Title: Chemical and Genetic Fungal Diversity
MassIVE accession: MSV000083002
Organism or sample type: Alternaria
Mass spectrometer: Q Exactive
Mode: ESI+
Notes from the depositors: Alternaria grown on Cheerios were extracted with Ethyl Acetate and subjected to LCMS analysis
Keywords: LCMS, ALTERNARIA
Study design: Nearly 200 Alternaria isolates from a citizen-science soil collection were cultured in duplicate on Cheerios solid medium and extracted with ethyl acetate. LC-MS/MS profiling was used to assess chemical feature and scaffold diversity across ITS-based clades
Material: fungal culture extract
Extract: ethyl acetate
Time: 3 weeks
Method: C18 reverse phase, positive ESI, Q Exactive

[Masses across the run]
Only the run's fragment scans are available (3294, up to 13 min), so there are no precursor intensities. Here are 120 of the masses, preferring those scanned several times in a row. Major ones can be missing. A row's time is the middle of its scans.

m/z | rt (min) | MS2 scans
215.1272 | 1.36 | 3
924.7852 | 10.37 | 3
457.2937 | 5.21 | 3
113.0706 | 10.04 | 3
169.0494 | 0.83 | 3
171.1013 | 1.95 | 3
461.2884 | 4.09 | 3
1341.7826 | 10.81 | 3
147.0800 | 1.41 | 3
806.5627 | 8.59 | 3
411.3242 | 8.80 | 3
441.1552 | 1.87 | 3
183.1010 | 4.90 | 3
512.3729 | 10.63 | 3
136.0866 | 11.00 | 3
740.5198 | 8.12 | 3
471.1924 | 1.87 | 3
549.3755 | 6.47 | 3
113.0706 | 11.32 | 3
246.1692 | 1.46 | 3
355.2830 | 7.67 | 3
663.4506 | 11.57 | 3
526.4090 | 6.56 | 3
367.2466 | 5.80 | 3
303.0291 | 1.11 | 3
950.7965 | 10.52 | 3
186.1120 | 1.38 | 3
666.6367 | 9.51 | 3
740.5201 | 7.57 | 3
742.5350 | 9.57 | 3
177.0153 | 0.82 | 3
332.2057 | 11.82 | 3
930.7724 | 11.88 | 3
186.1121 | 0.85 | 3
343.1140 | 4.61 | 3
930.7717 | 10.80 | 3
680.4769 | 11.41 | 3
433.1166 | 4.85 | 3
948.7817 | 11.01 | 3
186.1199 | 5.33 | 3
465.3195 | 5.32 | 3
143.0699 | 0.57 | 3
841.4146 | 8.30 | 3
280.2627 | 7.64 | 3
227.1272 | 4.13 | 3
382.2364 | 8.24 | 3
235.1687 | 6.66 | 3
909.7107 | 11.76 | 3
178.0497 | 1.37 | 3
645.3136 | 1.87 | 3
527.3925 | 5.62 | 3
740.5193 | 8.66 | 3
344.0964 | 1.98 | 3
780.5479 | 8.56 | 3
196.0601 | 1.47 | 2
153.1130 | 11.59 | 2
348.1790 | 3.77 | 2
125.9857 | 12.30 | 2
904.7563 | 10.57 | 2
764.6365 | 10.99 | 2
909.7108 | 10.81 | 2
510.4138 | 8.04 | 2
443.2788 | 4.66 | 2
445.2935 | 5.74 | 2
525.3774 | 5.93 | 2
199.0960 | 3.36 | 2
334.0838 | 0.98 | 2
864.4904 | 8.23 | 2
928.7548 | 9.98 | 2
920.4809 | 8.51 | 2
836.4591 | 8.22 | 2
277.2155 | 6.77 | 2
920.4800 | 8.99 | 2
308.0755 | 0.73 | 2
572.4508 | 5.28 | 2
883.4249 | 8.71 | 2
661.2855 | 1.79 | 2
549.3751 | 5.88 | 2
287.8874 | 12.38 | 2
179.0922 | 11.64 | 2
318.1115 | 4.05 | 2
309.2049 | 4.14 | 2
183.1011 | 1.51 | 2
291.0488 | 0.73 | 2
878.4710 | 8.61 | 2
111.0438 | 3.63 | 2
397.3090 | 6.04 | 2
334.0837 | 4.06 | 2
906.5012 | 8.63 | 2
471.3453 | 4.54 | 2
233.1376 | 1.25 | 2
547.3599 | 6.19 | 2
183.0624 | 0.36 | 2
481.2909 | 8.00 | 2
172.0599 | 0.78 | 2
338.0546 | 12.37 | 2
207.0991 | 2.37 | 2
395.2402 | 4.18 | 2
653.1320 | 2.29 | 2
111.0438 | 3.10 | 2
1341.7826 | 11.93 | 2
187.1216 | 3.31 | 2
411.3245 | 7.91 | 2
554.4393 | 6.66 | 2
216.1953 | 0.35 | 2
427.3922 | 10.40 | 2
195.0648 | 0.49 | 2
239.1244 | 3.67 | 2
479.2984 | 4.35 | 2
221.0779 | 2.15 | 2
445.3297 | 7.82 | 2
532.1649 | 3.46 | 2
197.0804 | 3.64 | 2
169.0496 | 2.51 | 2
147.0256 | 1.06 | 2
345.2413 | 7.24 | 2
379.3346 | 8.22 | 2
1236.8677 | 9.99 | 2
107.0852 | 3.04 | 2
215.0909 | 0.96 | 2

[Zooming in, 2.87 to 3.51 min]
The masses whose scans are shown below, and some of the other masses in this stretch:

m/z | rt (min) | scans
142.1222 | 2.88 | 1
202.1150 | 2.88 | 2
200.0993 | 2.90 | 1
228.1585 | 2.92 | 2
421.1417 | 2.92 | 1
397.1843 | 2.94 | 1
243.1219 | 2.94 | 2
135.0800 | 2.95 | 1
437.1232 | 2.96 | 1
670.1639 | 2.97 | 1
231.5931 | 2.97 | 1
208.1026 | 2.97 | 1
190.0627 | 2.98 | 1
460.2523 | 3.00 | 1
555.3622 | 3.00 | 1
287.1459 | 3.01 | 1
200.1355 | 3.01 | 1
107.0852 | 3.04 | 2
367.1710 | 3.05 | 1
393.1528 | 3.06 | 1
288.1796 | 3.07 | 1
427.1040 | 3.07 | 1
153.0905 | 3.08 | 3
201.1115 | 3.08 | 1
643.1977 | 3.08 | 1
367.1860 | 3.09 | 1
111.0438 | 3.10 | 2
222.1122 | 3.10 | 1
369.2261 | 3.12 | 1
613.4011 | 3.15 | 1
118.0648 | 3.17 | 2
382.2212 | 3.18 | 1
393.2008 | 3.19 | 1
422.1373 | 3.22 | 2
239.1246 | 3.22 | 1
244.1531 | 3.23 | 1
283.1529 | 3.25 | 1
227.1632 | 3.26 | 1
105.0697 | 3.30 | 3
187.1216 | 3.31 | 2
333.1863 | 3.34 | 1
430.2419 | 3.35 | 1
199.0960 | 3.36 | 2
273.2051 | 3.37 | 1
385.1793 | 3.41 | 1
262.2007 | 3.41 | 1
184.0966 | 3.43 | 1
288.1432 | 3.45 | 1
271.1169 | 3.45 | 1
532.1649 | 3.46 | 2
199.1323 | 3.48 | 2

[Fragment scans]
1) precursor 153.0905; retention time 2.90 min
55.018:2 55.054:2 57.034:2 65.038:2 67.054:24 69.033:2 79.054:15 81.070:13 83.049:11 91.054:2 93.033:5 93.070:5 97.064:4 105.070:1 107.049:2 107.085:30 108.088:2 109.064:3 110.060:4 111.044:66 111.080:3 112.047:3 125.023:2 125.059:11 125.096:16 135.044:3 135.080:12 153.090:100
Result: Ion formula C9H13O2+; adduct and structure open. May be an in-source fragment.
Annotated peaks: 153.090: C9H13O2+ precursor | 135.080: C9H11O+ loss of H2O | 125.096: C8H13O+ loss of CO | 125.059: C7H9O2+ loss of C2H4 | 111.080: C7H11O+ loss of C2H2O | 111.044: C6H7O2+ loss of C3H6 | 109.064: C7H9O+ loss of C2H4O | 107.085: C8H11+ loss of CH2O2 | 97.064: C6H9O+ loss of C3H4O | 93.070: C7H9+ loss of C2H4O2 | 93.033: C6H5O+ loss of C3H8O | 83.049: C5H7O+ loss of C4H6O | 81.070: C6H9+ loss of C3H4O2 | 79.054: C6H7+ loss of C3H6O2 | 67.054: C5H7+ loss of C4H6O2

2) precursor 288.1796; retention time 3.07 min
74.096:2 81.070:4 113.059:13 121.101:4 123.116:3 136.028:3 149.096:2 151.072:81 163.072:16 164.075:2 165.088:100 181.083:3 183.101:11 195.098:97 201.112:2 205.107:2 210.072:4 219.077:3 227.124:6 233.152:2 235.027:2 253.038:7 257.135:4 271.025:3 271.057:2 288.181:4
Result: Ion formula C14H26NO5+; adduct and structure open. This scan alone may not settle the call. Much of the strong signal is not assigned to this ion.

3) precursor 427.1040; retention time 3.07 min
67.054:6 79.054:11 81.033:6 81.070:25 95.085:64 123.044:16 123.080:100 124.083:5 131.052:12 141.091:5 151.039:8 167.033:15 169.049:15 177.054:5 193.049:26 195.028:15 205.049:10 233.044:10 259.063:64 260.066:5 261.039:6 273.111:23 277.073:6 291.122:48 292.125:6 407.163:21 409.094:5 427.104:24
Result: Ion C19H23O9S+, likely [M+H]+ of C19H22O9S; structure open.
Chance of each structure for C19H22O9S [M+H]+: CC1CCCC(S(=O)CC(=O)C(=O)O)CC(=O)c2c(O)cc(O)cc2CC(=O)O1 (in silico): 7% | Cyclosulfoxicurvularin, CC1CCCC2C(C(=O)c3c(O)cc(O)cc3CC(=O)O1)C(O)(C(=O)O)C[S+]2[O-]: 5% | other: 88%
Annotated peaks: 427.104: C19H23O9S+ precursor | 409.094: C19H21O8S+ loss of H2O | 291.122: C16H19O5+ | 277.073: C11H17O6S+ | 273.111: C16H17O4+ | 261.039: C13H9O6+ | 259.063: C11H15O5S+ | 233.044: C12H9O5+ | 205.049: C11H9O4+ | 195.028: C9H7O5+ | 193.049: C10H9O4+ | 177.054: C10H9O3+ | 169.049: C8H9O4+ | 167.033: C8H7O4+ | 151.039: C8H7O3+ | 141.091: C8H13O2+ | 131.052: C6H11OS+ | 123.080: C8H11O+ | 123.044: C7H7O2+ | 95.085: C7H11+ | 81.070: C6H9+ | 81.033: C5H5O+ | 79.054: C6H7+ | 67.054: C5H7+

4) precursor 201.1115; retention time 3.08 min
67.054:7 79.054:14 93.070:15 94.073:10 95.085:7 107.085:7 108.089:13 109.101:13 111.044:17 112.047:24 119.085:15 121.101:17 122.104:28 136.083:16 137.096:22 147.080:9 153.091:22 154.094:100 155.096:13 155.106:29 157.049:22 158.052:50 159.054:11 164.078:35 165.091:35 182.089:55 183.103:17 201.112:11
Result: Ion formula C10H17O4+; adduct and structure open. This scan alone may not settle the call. Much of the strong signal is not assigned to this ion.

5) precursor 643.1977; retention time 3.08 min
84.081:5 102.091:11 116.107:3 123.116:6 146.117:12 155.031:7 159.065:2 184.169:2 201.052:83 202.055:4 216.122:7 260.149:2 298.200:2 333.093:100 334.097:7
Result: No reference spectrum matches. No confident formula. Low-mass fragments fit 146.117 C7H16NO2+, 123.116 C9H15+, 102.091 C5H12NO+, 84.081 C5H10N+.

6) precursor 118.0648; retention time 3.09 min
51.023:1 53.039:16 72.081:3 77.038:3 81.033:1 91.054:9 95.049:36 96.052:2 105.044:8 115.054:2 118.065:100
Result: Ion formula probably C8H8N+.

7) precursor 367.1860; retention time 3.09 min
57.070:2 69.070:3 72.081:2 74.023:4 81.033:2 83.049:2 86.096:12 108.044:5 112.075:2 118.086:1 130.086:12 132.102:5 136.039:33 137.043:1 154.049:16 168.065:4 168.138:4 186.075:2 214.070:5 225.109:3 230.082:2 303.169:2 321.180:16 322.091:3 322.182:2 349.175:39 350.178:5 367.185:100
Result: Ion C18H27N2O6+, likely [M+H]+ of C18H26N2O6; structure open.
Annotated peaks: 367.185: C18H27N2O6+ precursor | 349.175: C18H25N2O5+ loss of H2O | 321.180: C17H25N2O4+ loss of CH2O2 | 303.169: C17H23N2O3+ loss of CH2O2 + H2O | 214.070: C9H12NO5+ | 186.075: C8H12NO4+ | 168.138: C10H18NO+ | 168.065: C8H10NO3+ | 154.049: C7H8NO3+ | 136.039: C7H6NO2+ | 132.102: C6H14NO2+ | 130.086: C6H12NO2+ | 112.075: C6H10NO+ | 108.044: C6H6NO+ | 86.096: C5H12N+ | 83.049: C5H7O+ | 81.033: C5H5O+ | 74.023: C2H4NO2+ | 72.081: C4H10N+ | 69.070: C5H9+ | 57.070: C4H9+

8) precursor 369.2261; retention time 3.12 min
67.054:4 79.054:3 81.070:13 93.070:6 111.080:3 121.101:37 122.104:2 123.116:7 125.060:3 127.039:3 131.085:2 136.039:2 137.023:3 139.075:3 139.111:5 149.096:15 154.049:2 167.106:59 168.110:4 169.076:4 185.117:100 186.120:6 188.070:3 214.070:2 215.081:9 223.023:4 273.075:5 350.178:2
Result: Ion formula C20H33O6+; adduct and structure open.
Annotated peaks: 185.117: C10H17O3+ | 167.106: C10H15O2+ | 149.096: C10H13O+ | 139.111: C9H15O+ | 123.116: C9H15+ | 93.070: C7H9+ | 81.070: C6H9+ | 67.054: C5H7+

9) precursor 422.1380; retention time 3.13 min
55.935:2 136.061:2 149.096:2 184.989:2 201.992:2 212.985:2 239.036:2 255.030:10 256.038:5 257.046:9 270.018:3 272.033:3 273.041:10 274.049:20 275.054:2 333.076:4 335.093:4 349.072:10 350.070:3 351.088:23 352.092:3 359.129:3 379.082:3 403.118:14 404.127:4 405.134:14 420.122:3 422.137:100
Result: Reads as iron adduct ion (FeC17H33NO5Cl+).

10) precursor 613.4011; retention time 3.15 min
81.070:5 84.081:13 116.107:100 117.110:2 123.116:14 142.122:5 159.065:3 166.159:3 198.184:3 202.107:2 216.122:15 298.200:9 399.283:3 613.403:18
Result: Ion C32H57N2O9+, likely [M+H]+ of C32H56N2O9; structure open.
Annotated peaks: 613.403: C32H57N2O9+ precursor | 298.200: C16H28NO4+ | 216.122: C10H18NO4+ | 142.122: C8H16NO+ | 123.116: C9H15+ | 116.107: C6H14NO+ | 84.081: C5H10N+ | 81.070: C6H9+

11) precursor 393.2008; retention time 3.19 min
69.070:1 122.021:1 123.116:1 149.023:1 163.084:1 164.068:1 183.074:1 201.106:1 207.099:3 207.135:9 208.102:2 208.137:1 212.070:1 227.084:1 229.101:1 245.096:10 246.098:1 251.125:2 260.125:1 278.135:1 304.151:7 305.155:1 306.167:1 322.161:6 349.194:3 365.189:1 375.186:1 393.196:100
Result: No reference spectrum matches. No confident formula. Low-mass fragments fit 123.116 C9H15+, 69.070 C5H9+.

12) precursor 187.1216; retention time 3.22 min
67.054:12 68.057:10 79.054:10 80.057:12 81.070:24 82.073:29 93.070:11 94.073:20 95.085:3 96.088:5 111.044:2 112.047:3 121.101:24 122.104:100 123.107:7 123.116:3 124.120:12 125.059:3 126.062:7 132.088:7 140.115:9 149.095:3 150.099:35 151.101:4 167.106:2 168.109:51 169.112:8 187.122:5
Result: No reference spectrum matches. No confident formula. Low-mass fragments fit 93.070 C7H9+, 81.070 C6H9+, 79.054 C6H7+, 67.054 C5H7+.

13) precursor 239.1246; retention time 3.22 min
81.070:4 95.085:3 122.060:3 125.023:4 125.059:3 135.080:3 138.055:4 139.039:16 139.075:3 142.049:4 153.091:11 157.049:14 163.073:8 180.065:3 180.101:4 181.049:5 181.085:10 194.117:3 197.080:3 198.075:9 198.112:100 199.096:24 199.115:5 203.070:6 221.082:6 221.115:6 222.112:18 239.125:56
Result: Ion formula C11H20NaO4+; adduct and structure open. This ion alone may not settle the call. Much of the strong signal is not assigned to this ion.

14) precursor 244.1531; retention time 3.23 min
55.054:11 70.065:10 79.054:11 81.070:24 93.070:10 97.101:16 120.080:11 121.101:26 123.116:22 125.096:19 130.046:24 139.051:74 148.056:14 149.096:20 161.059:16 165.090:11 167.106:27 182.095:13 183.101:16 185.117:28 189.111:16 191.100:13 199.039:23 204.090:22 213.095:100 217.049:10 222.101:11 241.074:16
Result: Ion formula probably C12H22NO4+. This scan alone may not settle the call. Much of the strong signal is not assigned to this ion.

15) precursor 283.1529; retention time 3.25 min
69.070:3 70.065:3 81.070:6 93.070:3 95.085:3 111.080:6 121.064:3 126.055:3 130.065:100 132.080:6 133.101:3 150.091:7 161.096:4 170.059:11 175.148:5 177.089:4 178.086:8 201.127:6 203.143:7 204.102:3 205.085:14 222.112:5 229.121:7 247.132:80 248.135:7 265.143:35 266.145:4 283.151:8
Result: Ion formula C15H23O5+; adduct and structure open.
Chance of each structure for C15H22O5 [M+H]+: artemisinin, CC1CCC2C(C)C(=O)OC3OC4(C)CCC1C32OO4: 10% | Chloraeudolide, (rel)-, CC1=C2CC3C(C)(O)CCC(O)C3(C)CC2(O)OC1=O: 6% | CC1CCC(O)C2(O)CC3OC(=O)C(CO)=C3CC12C: 5% | other: 79%
Annotated peaks: 283.151: C15H23O5+ precursor | 265.143: C15H21O4+ loss of H2O | 247.132: C15H19O3+ loss of 2 H2O | 229.121: C15H17O2+ loss of 3 H2O | 205.085: C12H13O3+ | 203.143: C14H19O+ loss of CH4O4 | 201.127: C14H17O+ | 175.148: C13H19+ | 161.096: C11H13O+ | 111.080: C7H11O+ | 81.070: C6H9+

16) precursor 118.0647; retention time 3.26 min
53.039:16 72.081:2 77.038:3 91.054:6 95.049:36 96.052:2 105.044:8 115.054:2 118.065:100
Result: Ion formula probably C8H8N+.

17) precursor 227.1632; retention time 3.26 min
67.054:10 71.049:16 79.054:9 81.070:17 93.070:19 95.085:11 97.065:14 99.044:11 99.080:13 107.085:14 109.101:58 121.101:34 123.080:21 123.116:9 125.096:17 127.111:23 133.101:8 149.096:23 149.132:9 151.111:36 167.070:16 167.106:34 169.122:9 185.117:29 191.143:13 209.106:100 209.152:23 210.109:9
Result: Ion C13H23O3+, likely [M+H]+ of C13H22O3; structure open.
Annotated peaks: 191.143: C13H19O+ loss of 2 H2O | 185.117: C10H17O3+ loss of C3H6 | 169.122: C10H17O2+ loss of C3H6O | 167.106: C10H15O2+ loss of C3H8O | 151.111: C10H15O+ loss of C3H8O2 | 149.132: C11H17+ loss of C2H6O3 | 149.096: C10H13O+ | 133.101: C10H13+ | 127.111: C8H15O+ | 125.096: C8H13O+ | 123.116: C9H15+ | 123.080: C8H11O+ | 109.101: C8H13+ | 107.085: C8H11+ | 99.080: C6H11O+ | 99.044: C5H7O2+ | 97.065: C6H9O+ | 95.085: C7H11+ | 93.070: C7H9+ | 81.070: C6H9+ | 79.054: C6H7+ | 71.049: C4H7O+ | 67.054: C5H7+

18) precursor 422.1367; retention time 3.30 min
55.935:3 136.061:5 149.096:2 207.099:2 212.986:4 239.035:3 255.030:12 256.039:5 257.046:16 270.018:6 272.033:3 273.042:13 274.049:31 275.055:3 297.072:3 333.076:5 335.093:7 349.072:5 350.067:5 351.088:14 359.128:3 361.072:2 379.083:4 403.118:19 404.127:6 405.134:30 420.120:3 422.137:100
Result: Reads as iron adduct ion (FeC17H33NO5Cl+).

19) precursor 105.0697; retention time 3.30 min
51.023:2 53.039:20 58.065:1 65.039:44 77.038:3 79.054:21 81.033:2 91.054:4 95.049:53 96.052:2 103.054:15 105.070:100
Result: Ion formula C8H9+; adduct and structure open.
Chance of each structure for C8H10O [M+H-H2O]+: 2-Phenylethanol, OCCc1ccccc1: 15% | 1-Phenylethanol, CC(O)c1ccccc1: 7% | 4-Ethylphenol, CCc1ccc(O)cc1: 6% | other: 72%
Annotated peaks: 105.070: C8H9+ precursor | 91.054: C7H7+ loss of CH2 | 79.054: C6H7+ loss of C2H2 | 77.038: C6H5+ loss of C2H4 | 65.039: C5H5+ loss of C3H4 | 53.039: C4H5+ loss of C4H4

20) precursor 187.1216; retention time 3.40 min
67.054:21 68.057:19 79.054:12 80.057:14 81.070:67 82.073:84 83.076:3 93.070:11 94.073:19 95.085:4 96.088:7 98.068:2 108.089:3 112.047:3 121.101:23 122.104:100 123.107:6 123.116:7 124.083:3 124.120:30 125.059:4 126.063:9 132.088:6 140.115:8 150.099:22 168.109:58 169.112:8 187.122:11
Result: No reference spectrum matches. No confident formula. Low-mass fragments fit 123.116 C9H15+, 93.070 C7H9+, 81.070 C6H9+, 79.054 C6H7+, 67.054 C5H7+.

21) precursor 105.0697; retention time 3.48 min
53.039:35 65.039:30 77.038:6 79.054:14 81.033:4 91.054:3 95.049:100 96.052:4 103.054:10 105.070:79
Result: Ion formula C8H9+; adduct and structure open.

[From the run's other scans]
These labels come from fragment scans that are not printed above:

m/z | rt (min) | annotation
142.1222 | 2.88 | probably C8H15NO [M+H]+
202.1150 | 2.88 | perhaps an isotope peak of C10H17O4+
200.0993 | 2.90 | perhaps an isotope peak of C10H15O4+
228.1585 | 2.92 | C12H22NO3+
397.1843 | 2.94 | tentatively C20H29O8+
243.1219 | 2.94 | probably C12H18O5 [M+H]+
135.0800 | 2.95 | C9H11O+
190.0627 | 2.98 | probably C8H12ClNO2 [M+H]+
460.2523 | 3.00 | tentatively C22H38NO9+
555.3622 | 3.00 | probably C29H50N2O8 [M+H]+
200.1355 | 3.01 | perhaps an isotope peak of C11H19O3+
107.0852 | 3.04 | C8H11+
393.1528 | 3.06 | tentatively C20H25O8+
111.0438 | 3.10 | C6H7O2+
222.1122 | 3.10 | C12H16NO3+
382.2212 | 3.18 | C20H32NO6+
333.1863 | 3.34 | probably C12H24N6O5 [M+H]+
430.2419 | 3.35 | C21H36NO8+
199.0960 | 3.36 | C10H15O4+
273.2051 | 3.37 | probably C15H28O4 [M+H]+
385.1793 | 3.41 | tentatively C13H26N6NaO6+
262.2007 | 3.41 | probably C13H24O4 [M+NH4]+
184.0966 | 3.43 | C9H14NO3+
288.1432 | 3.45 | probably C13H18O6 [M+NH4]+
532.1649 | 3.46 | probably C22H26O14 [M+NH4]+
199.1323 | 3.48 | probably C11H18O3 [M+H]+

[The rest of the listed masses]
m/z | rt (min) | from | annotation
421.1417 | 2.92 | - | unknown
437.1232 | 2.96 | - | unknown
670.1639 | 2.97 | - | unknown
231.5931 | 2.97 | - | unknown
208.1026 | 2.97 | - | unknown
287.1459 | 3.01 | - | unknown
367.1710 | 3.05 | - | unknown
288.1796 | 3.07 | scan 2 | probably C14H26NO5+ (the spectrum may be mixed)
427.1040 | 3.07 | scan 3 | probably C19H22O9S [M+H]+
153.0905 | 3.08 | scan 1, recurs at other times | C9H13O2+ (perhaps background, or a peak's tail)
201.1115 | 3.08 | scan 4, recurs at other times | probably C10H17O4+ (the spectrum may be mixed) (perhaps background, or a peak's tail)
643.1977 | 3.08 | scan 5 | unknown
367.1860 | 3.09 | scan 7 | probably C18H26N2O6 [M+H]+
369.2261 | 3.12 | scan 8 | C20H33O6+
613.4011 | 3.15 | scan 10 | probably C32H56N2O9 [M+H]+
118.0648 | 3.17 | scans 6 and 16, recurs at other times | tentatively C8H8N+ (perhaps background, or a peak's tail)
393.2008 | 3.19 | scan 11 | unknown
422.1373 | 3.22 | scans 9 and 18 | probably an iron adduct ion
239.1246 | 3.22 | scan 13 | probably C11H20NaO4+ (the spectrum may be mixed)
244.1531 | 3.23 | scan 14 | tentatively C12H22NO4+ (the spectrum may be mixed)
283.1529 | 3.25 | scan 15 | C15H23O5+
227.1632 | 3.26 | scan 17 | probably C13H22O3 [M+H]+
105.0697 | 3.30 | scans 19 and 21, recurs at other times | C8H9+ (perhaps background, or a peak's tail)
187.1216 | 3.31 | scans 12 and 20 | unknown
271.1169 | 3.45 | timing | probably [M+H]+ of the molecule that gives 288.1432 (C13H18O6)

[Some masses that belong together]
- At 3.45 min, 2 masses probably come from one molecule, C13H18O6: 288.1432 [M+NH4]+ and 271.1169 [M+H]+.